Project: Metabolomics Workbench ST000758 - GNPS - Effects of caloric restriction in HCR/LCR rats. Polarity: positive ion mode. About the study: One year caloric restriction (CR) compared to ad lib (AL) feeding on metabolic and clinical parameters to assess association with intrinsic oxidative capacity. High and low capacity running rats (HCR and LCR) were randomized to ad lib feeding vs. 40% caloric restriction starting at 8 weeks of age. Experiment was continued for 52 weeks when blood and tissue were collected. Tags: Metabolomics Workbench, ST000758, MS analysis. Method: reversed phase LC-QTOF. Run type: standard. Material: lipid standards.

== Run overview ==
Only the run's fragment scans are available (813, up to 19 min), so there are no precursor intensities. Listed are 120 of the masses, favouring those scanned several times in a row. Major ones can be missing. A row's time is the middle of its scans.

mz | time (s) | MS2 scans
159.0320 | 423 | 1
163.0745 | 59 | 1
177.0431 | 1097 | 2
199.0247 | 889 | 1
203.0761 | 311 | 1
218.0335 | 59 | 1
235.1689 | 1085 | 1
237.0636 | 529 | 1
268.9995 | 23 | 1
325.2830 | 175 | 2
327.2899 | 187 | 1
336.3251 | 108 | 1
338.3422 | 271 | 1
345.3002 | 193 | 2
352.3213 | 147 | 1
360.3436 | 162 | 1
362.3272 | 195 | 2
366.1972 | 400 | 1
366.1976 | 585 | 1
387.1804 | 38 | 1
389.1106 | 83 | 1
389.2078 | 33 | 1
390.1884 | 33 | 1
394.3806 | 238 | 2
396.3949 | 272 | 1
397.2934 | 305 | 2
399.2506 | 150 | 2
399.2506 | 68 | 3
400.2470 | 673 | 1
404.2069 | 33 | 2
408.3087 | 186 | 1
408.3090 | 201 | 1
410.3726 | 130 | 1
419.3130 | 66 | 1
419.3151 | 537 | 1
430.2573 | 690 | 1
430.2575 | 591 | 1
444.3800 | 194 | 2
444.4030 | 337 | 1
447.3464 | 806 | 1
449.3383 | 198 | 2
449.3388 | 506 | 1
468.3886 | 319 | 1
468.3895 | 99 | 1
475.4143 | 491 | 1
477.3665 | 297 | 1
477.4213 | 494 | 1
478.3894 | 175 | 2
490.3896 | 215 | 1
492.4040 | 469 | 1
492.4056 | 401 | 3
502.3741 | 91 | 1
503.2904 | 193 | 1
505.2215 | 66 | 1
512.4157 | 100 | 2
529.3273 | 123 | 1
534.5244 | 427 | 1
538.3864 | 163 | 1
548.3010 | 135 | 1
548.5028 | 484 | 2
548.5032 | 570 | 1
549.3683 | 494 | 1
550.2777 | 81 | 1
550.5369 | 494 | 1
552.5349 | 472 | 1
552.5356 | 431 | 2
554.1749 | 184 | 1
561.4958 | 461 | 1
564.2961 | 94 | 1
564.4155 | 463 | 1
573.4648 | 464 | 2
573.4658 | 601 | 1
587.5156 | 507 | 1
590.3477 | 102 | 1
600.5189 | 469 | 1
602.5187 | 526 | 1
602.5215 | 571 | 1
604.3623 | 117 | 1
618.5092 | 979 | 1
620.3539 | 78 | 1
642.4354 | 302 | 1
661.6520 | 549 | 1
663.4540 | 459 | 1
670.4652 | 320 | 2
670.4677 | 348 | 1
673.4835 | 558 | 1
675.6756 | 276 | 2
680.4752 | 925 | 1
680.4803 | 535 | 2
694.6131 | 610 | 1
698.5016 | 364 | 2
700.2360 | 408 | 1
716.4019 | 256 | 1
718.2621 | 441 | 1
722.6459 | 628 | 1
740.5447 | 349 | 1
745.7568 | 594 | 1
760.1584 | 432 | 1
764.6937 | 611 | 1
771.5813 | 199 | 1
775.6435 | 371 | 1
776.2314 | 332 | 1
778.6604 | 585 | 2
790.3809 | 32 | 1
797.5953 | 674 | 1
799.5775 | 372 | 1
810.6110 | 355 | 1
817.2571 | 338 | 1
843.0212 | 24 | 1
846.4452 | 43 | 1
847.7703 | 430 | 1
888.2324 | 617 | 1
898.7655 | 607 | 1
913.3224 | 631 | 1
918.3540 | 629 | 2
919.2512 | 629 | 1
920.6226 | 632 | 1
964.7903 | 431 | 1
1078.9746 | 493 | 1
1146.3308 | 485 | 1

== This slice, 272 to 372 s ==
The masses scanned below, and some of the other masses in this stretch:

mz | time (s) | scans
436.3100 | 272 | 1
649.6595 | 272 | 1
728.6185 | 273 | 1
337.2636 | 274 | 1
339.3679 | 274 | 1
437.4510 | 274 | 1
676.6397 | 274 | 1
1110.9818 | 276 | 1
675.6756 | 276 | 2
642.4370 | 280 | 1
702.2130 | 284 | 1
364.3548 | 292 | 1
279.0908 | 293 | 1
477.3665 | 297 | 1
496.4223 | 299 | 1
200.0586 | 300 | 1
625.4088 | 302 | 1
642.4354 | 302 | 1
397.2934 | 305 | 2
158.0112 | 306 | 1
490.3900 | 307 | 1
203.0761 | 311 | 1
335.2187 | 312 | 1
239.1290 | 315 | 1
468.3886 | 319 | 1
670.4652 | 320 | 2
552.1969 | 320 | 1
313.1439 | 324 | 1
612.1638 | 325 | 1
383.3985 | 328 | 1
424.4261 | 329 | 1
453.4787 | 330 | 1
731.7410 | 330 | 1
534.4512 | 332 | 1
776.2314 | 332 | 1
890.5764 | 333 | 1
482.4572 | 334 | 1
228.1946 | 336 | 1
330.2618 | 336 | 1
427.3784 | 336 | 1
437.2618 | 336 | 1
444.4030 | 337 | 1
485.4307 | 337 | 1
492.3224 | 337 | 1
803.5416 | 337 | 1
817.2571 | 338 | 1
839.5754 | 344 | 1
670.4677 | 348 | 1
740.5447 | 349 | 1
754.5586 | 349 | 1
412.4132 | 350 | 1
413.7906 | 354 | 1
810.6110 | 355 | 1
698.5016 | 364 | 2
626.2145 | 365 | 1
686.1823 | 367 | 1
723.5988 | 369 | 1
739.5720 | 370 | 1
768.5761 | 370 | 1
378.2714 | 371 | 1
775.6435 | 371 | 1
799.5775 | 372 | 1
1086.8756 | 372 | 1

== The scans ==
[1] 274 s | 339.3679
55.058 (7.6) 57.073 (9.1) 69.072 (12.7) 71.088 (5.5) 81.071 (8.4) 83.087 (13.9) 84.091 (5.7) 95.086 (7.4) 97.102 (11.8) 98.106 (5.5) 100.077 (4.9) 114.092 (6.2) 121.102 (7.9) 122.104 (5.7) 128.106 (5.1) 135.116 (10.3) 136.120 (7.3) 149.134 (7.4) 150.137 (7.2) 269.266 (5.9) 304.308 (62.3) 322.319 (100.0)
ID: Fragments with one fitting formula: 135.116 C10H15+, 114.092 C6H12NO+, 97.102 C7H13+, 95.086 C7H11+.

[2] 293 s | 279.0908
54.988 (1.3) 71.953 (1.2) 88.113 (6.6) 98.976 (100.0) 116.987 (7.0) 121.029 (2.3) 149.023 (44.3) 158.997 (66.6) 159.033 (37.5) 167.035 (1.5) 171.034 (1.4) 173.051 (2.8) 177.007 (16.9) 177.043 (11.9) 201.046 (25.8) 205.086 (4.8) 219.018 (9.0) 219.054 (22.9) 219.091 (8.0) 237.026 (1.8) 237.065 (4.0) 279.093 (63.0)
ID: Reads as metal adduct ion.

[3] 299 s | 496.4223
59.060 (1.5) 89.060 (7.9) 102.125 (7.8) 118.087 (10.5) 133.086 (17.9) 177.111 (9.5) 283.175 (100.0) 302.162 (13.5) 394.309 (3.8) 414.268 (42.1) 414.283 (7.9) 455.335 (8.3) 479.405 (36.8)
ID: Fragments with one fitting formula: 133.086 C6H13O3+, 89.060 C4H9O2+.

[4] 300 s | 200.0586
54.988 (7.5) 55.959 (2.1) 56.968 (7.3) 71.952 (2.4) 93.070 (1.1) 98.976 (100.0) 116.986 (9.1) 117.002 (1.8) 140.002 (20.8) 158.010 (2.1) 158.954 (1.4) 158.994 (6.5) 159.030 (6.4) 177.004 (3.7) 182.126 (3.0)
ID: Reads as calcium adduct ion (CaC7H14NO3+).

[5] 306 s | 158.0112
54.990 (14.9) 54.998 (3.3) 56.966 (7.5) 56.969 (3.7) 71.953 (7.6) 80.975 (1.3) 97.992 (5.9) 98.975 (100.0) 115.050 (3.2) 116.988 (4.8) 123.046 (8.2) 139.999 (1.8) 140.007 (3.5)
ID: Reads as inorganic or metal-containing ion.

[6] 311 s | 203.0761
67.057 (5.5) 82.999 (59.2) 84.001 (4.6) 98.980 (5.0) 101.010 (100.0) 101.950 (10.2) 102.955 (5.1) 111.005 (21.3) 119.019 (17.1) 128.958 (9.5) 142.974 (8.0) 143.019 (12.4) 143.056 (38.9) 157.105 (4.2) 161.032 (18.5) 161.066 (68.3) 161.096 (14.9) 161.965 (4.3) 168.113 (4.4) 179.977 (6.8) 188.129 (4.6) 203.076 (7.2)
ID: Losses from the precursor: C2H2O to 161.066, C2H4O2 to 143.056.

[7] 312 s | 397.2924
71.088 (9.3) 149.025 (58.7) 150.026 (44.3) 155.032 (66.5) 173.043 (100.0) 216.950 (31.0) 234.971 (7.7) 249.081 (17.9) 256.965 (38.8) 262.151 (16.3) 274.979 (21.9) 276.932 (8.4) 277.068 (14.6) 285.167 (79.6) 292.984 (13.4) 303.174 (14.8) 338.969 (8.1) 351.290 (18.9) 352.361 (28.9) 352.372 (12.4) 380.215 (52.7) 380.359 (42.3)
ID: Unassigned.

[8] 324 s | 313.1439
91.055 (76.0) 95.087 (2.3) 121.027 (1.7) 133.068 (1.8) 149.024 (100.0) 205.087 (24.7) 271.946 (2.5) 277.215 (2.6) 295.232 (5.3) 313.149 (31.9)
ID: [M+H]+ of C19H20O4; probably Benzyl butyl phthalate, CCCCOC(=O)c1ccccc1C(=O)OCc1ccccc1 or a near isomer. Class: Benzene and substituted derivatives.
Annotated peaks:
m/z 149.024 C8H5O3+
m/z 91.055 C7H7+
Chance of each structure for C19H20O4 [M+H]+:
Benzyl butyl phthalate, CCCCOC(=O)c1ccccc1C(=O)OCc1ccccc1: 0.45
not listed: 0.55

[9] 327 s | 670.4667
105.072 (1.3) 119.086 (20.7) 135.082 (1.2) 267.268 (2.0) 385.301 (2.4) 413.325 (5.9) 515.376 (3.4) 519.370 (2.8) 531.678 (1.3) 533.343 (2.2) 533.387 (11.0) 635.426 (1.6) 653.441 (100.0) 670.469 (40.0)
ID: Ion C40H64NO7+, likely [M+NH4]+ of C40H60O7; structure open.
Annotated peaks:
m/z 670.469 precursor
m/z 653.441 C40H61O7+ loss of NH3
m/z 413.325 C24H45O5+
m/z 119.086 C9H11+

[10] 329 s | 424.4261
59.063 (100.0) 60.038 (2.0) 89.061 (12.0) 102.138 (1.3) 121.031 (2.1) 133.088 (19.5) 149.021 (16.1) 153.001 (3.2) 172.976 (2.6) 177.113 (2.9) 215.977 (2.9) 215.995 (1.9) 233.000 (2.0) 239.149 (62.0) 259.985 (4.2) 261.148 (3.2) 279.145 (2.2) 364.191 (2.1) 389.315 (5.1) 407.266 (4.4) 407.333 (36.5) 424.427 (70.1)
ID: The ion is C26H54N3O+. This ion alone may not settle the call. Some main peaks are unassigned, so the spectrum may be mixed.

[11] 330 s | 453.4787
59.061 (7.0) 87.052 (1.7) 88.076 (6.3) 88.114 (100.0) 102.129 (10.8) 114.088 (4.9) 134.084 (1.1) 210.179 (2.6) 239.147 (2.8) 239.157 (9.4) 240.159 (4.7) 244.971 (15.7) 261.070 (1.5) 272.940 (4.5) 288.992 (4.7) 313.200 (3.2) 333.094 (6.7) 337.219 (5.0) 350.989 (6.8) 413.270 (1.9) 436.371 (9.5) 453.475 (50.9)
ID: Fragments with one fitting formula: 88.076 C4H10NO+, 59.061 C2H7N2+.

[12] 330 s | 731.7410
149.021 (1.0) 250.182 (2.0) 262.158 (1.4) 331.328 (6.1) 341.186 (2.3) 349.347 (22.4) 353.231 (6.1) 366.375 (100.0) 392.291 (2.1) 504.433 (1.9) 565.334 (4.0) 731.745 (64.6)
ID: Possibly a dimer of the ion at 366.375. Ranked ion formulas (unconfirmed): C48H95N2O2+, score 0.39.

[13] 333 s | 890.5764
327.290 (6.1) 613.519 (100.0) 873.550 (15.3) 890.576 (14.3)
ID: Ion C46H85NO13P+, likely [M+NH4]+ of C46H81O13P; structure open. Class: Glycerophospholipids.
Annotated peaks:
m/z 890.576 precursor
m/z 873.550 C46H82O13P+ loss of NH3
m/z 613.519 C40H69O4+
m/z 327.290 C20H39O3+

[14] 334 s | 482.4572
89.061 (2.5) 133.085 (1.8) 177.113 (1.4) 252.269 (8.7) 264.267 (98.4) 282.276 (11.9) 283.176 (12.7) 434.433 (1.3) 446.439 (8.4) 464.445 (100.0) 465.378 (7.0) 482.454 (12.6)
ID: Tentatively the lipid Cer 30:1;O2 (C30H59NO3, [M+H]+).
Annotated peaks:
m/z 482.454 precursor
m/z 464.445 C30H58NO2+ loss of H2O
m/z 264.267 C18H34N+
m/z 252.269 C17H34N+

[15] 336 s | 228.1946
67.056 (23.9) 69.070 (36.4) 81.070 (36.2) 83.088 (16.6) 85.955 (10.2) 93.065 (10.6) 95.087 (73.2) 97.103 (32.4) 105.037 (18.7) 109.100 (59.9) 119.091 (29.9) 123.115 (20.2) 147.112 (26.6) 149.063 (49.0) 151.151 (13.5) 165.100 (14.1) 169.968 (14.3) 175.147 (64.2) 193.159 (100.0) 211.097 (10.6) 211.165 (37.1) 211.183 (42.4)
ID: Fragments with one fitting formula: 81.070 C6H9+, 69.070 C5H9+.

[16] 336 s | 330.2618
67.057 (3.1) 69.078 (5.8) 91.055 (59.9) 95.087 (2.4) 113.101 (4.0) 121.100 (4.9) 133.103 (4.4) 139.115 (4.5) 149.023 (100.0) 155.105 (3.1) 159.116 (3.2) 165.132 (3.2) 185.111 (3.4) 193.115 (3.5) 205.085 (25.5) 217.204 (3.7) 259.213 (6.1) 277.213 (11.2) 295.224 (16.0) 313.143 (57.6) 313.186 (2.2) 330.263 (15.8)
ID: Losses from the precursor: H2O + NH3 to 295.224. Fragments with one fitting formula: 91.055 C7H7+.

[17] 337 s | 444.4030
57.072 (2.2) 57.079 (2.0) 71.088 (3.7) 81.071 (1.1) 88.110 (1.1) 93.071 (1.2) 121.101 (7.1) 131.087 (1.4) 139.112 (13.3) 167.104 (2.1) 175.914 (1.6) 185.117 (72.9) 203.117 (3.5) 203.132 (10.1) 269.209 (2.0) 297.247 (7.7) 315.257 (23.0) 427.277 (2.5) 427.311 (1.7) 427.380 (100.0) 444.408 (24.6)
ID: Tentative composition C26H54NO4+. This ion alone may not settle the call.
Annotated peaks:
m/z 444.408 precursor
m/z 427.380 C26H51O4+ loss of NH3
m/z 185.117 C10H17O3+
m/z 139.112 C9H15O+
m/z 121.101 C9H13+

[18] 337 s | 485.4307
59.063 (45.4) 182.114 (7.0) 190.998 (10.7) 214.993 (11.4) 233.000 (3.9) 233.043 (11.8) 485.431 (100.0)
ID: Tentative composition C28H57N2O4+. This ion alone may not settle the call.

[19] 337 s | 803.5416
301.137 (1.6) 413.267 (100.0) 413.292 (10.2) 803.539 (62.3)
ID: Tentative composition C48H76NaO8+. Class: Steroids and steroid derivatives.
Annotated peaks:
m/z 803.539 precursor
m/z 413.292 C23H41O6+

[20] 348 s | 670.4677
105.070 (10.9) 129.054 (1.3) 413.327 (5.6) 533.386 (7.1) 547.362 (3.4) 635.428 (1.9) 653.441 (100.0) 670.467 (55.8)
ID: [M+NH4]+ of C40H60O7; a weak lead is CCCCCCCCCCCCCCCCCC(=O)OCC(O)C1OC(c2ccc(C)cc2)OC2COC(c3ccc(C)cc3)OC21 or something close to it.
Annotated peaks:
m/z 670.467 precursor
m/z 653.441 C40H61O7+ loss of NH3
m/z 533.386 C32H53O6+
m/z 413.327 C24H45O5+
m/z 105.070 C8H9+

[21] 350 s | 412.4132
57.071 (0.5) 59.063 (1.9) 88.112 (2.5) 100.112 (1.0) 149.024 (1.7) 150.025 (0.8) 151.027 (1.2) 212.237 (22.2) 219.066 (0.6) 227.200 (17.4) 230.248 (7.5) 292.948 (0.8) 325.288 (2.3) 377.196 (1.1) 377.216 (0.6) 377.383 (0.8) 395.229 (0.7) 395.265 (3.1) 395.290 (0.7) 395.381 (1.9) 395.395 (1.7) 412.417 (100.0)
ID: Ion C26H54NO2+, likely [M+H]+ of C26H53NO2; structure open. This scan alone may not settle the call.
Annotated peaks:
m/z 412.417 precursor
m/z 230.248 C14H32NO+
m/z 227.200 C14H27O2+
m/z 212.237 C14H30N+
m/z 100.112 C6H14N+
m/z 88.112 C5H14N+
Chance of each structure for C26H53NO2 [M+H]+:
N-dodecyl-N-(2-hydroxyethyl)dodecanamide, CCCCCCCCCCCCN(CCO)C(=O)CCCCCCCCCCC: 0.28
not listed: 0.72

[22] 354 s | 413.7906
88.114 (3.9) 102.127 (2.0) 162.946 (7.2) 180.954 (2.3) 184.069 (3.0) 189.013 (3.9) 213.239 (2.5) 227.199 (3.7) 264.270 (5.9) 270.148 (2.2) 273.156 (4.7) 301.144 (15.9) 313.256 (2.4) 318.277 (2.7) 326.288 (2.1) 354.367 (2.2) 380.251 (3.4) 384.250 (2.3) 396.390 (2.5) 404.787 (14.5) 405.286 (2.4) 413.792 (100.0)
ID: Fragments with one fitting formula: 102.127 C6H16N+.

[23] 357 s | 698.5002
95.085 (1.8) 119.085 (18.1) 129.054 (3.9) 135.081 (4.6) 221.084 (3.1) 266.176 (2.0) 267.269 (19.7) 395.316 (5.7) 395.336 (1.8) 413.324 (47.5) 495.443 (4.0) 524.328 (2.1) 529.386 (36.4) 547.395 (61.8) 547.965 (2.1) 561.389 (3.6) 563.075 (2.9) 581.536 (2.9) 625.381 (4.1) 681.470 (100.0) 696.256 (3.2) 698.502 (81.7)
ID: Tentative composition C42H68NO7+.
Annotated peaks:
m/z 698.502 precursor
m/z 681.470 C42H65O7+ loss of NH3
m/z 529.386 C33H53O5+
m/z 495.443 C31H59O4+
m/z 413.324 C24H45O5+
m/z 395.316 C24H43O4+
m/z 267.269 C18H35O+
m/z 135.081 C9H11O+
m/z 119.085 C9H11+
Chance of each structure for C42H64O7 [M+NH4]+:
CCCCCCCCCCCCCCCCCC(=O)OCC(O)C1OC(c2ccc(C)c(C)c2)OC2COC(c3ccc(C)c(C)c3)OC21: 0.23
not listed: 0.77

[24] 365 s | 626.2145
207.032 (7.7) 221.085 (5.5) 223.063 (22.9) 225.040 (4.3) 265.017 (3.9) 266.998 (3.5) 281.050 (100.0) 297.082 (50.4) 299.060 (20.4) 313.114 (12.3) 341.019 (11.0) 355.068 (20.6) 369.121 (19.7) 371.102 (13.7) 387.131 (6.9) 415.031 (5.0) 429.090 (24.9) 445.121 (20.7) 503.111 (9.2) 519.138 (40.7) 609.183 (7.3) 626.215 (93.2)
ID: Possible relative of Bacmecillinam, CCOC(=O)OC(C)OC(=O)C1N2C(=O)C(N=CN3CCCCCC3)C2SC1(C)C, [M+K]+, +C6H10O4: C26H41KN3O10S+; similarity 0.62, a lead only.

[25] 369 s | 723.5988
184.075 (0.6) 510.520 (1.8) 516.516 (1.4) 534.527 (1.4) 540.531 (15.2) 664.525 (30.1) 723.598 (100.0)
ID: Tentative composition C45H79N4OS+. This scan alone may not settle the call.
Annotated peaks:
m/z 723.598 precursor
m/z 664.525 C42H70N3OS+ loss of C3H9N
m/z 540.531 C33H70N3S+
m/z 516.516 C35H66NO+

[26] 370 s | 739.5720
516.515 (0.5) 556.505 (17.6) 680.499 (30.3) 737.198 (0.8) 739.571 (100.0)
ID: Ion C40H81N2NaO6P+, likely [M+Na]+ of C40H81N2O6P; structure open. Class: Sphingolipids.
Annotated peaks:
m/z 739.571 precursor
m/z 680.499 C37H72NNaO6P+ loss of C3H9N
m/z 556.505 C35H67NNaO2+

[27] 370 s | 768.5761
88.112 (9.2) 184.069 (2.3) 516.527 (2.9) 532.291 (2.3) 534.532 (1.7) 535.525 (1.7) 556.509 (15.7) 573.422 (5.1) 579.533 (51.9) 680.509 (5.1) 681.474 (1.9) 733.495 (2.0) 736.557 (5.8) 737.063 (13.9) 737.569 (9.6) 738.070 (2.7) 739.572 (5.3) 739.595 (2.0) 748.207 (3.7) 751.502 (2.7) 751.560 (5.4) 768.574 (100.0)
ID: Tentative composition C40H83NO10P+. Class: Glycerophospholipids.
Annotated peaks:
m/z 768.574 precursor
m/z 579.533 C37H71O4+
m/z 556.509 C37H66NO2+

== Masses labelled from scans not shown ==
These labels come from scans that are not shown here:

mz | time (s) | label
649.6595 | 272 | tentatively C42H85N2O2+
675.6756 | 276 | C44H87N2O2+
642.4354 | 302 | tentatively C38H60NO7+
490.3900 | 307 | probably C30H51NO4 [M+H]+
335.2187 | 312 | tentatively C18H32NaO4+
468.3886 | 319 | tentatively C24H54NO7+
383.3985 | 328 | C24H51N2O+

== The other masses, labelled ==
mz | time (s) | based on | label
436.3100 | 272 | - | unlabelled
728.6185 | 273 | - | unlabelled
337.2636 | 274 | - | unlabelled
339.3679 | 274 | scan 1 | unlabelled
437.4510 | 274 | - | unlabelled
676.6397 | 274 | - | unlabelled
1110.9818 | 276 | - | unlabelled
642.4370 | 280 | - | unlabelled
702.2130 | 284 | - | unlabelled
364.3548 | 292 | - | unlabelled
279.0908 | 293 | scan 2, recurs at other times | probably a metal adduct ion (perhaps background, or a peak's tail)
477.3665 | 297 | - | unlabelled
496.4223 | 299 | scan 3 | unlabelled
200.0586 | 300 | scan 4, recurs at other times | probably a calcium adduct ion (perhaps background, or a peak's tail)
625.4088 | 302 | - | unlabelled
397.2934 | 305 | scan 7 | unlabelled
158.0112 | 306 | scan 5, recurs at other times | probably an inorganic or metal-containing ion (perhaps background, or a peak's tail)
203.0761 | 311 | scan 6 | unlabelled
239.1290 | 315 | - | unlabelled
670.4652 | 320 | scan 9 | probably C40H60O7 [M+NH4]+
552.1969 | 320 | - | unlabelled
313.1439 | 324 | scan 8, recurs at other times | likely Benzyl butyl phthalate or an isomer, C19H20O4 [M+H]+, usually a lab contaminant (perhaps background, or a peak's tail)
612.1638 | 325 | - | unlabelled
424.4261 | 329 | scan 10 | probably C26H54N3O+ (the spectrum may be mixed)
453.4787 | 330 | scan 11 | unlabelled
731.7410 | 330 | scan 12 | unlabelled
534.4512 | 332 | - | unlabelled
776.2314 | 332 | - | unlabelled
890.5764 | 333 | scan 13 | probably C46H81O13P [M+NH4]+
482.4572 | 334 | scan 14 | tentatively Cer 30:1;O2, C30H59NO3 [M+H]+
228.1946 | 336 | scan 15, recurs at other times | unlabelled (perhaps background, or a peak's tail)
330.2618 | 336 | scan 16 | unlabelled
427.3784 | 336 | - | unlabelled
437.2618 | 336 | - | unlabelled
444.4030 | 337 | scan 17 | tentatively C26H54NO4+
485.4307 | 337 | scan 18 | tentatively C28H57N2O4+
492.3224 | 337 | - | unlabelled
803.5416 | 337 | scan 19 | tentatively C48H76NaO8+
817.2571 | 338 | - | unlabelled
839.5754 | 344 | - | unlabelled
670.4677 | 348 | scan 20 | tentatively CCCCCCCCCCCCCCCCCC(=O)OCC(O)C1OC(c2ccc(C)cc2)OC2COC(c3ccc(C)cc3)OC21 or an isomer, C40H60O7 [M+NH4]+, usually a lab contaminant
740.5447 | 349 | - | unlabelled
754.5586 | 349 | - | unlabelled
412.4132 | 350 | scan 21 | probably C26H53NO2 [M+H]+
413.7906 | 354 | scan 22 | unlabelled
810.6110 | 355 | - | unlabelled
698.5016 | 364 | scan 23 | tentatively C42H68NO7+
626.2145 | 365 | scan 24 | unlabelled
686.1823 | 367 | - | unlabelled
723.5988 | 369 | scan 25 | tentatively C45H79N4OS+
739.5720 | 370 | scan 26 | probably C40H81N2O6P [M+Na]+
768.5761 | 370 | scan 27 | tentatively C40H83NO10P+
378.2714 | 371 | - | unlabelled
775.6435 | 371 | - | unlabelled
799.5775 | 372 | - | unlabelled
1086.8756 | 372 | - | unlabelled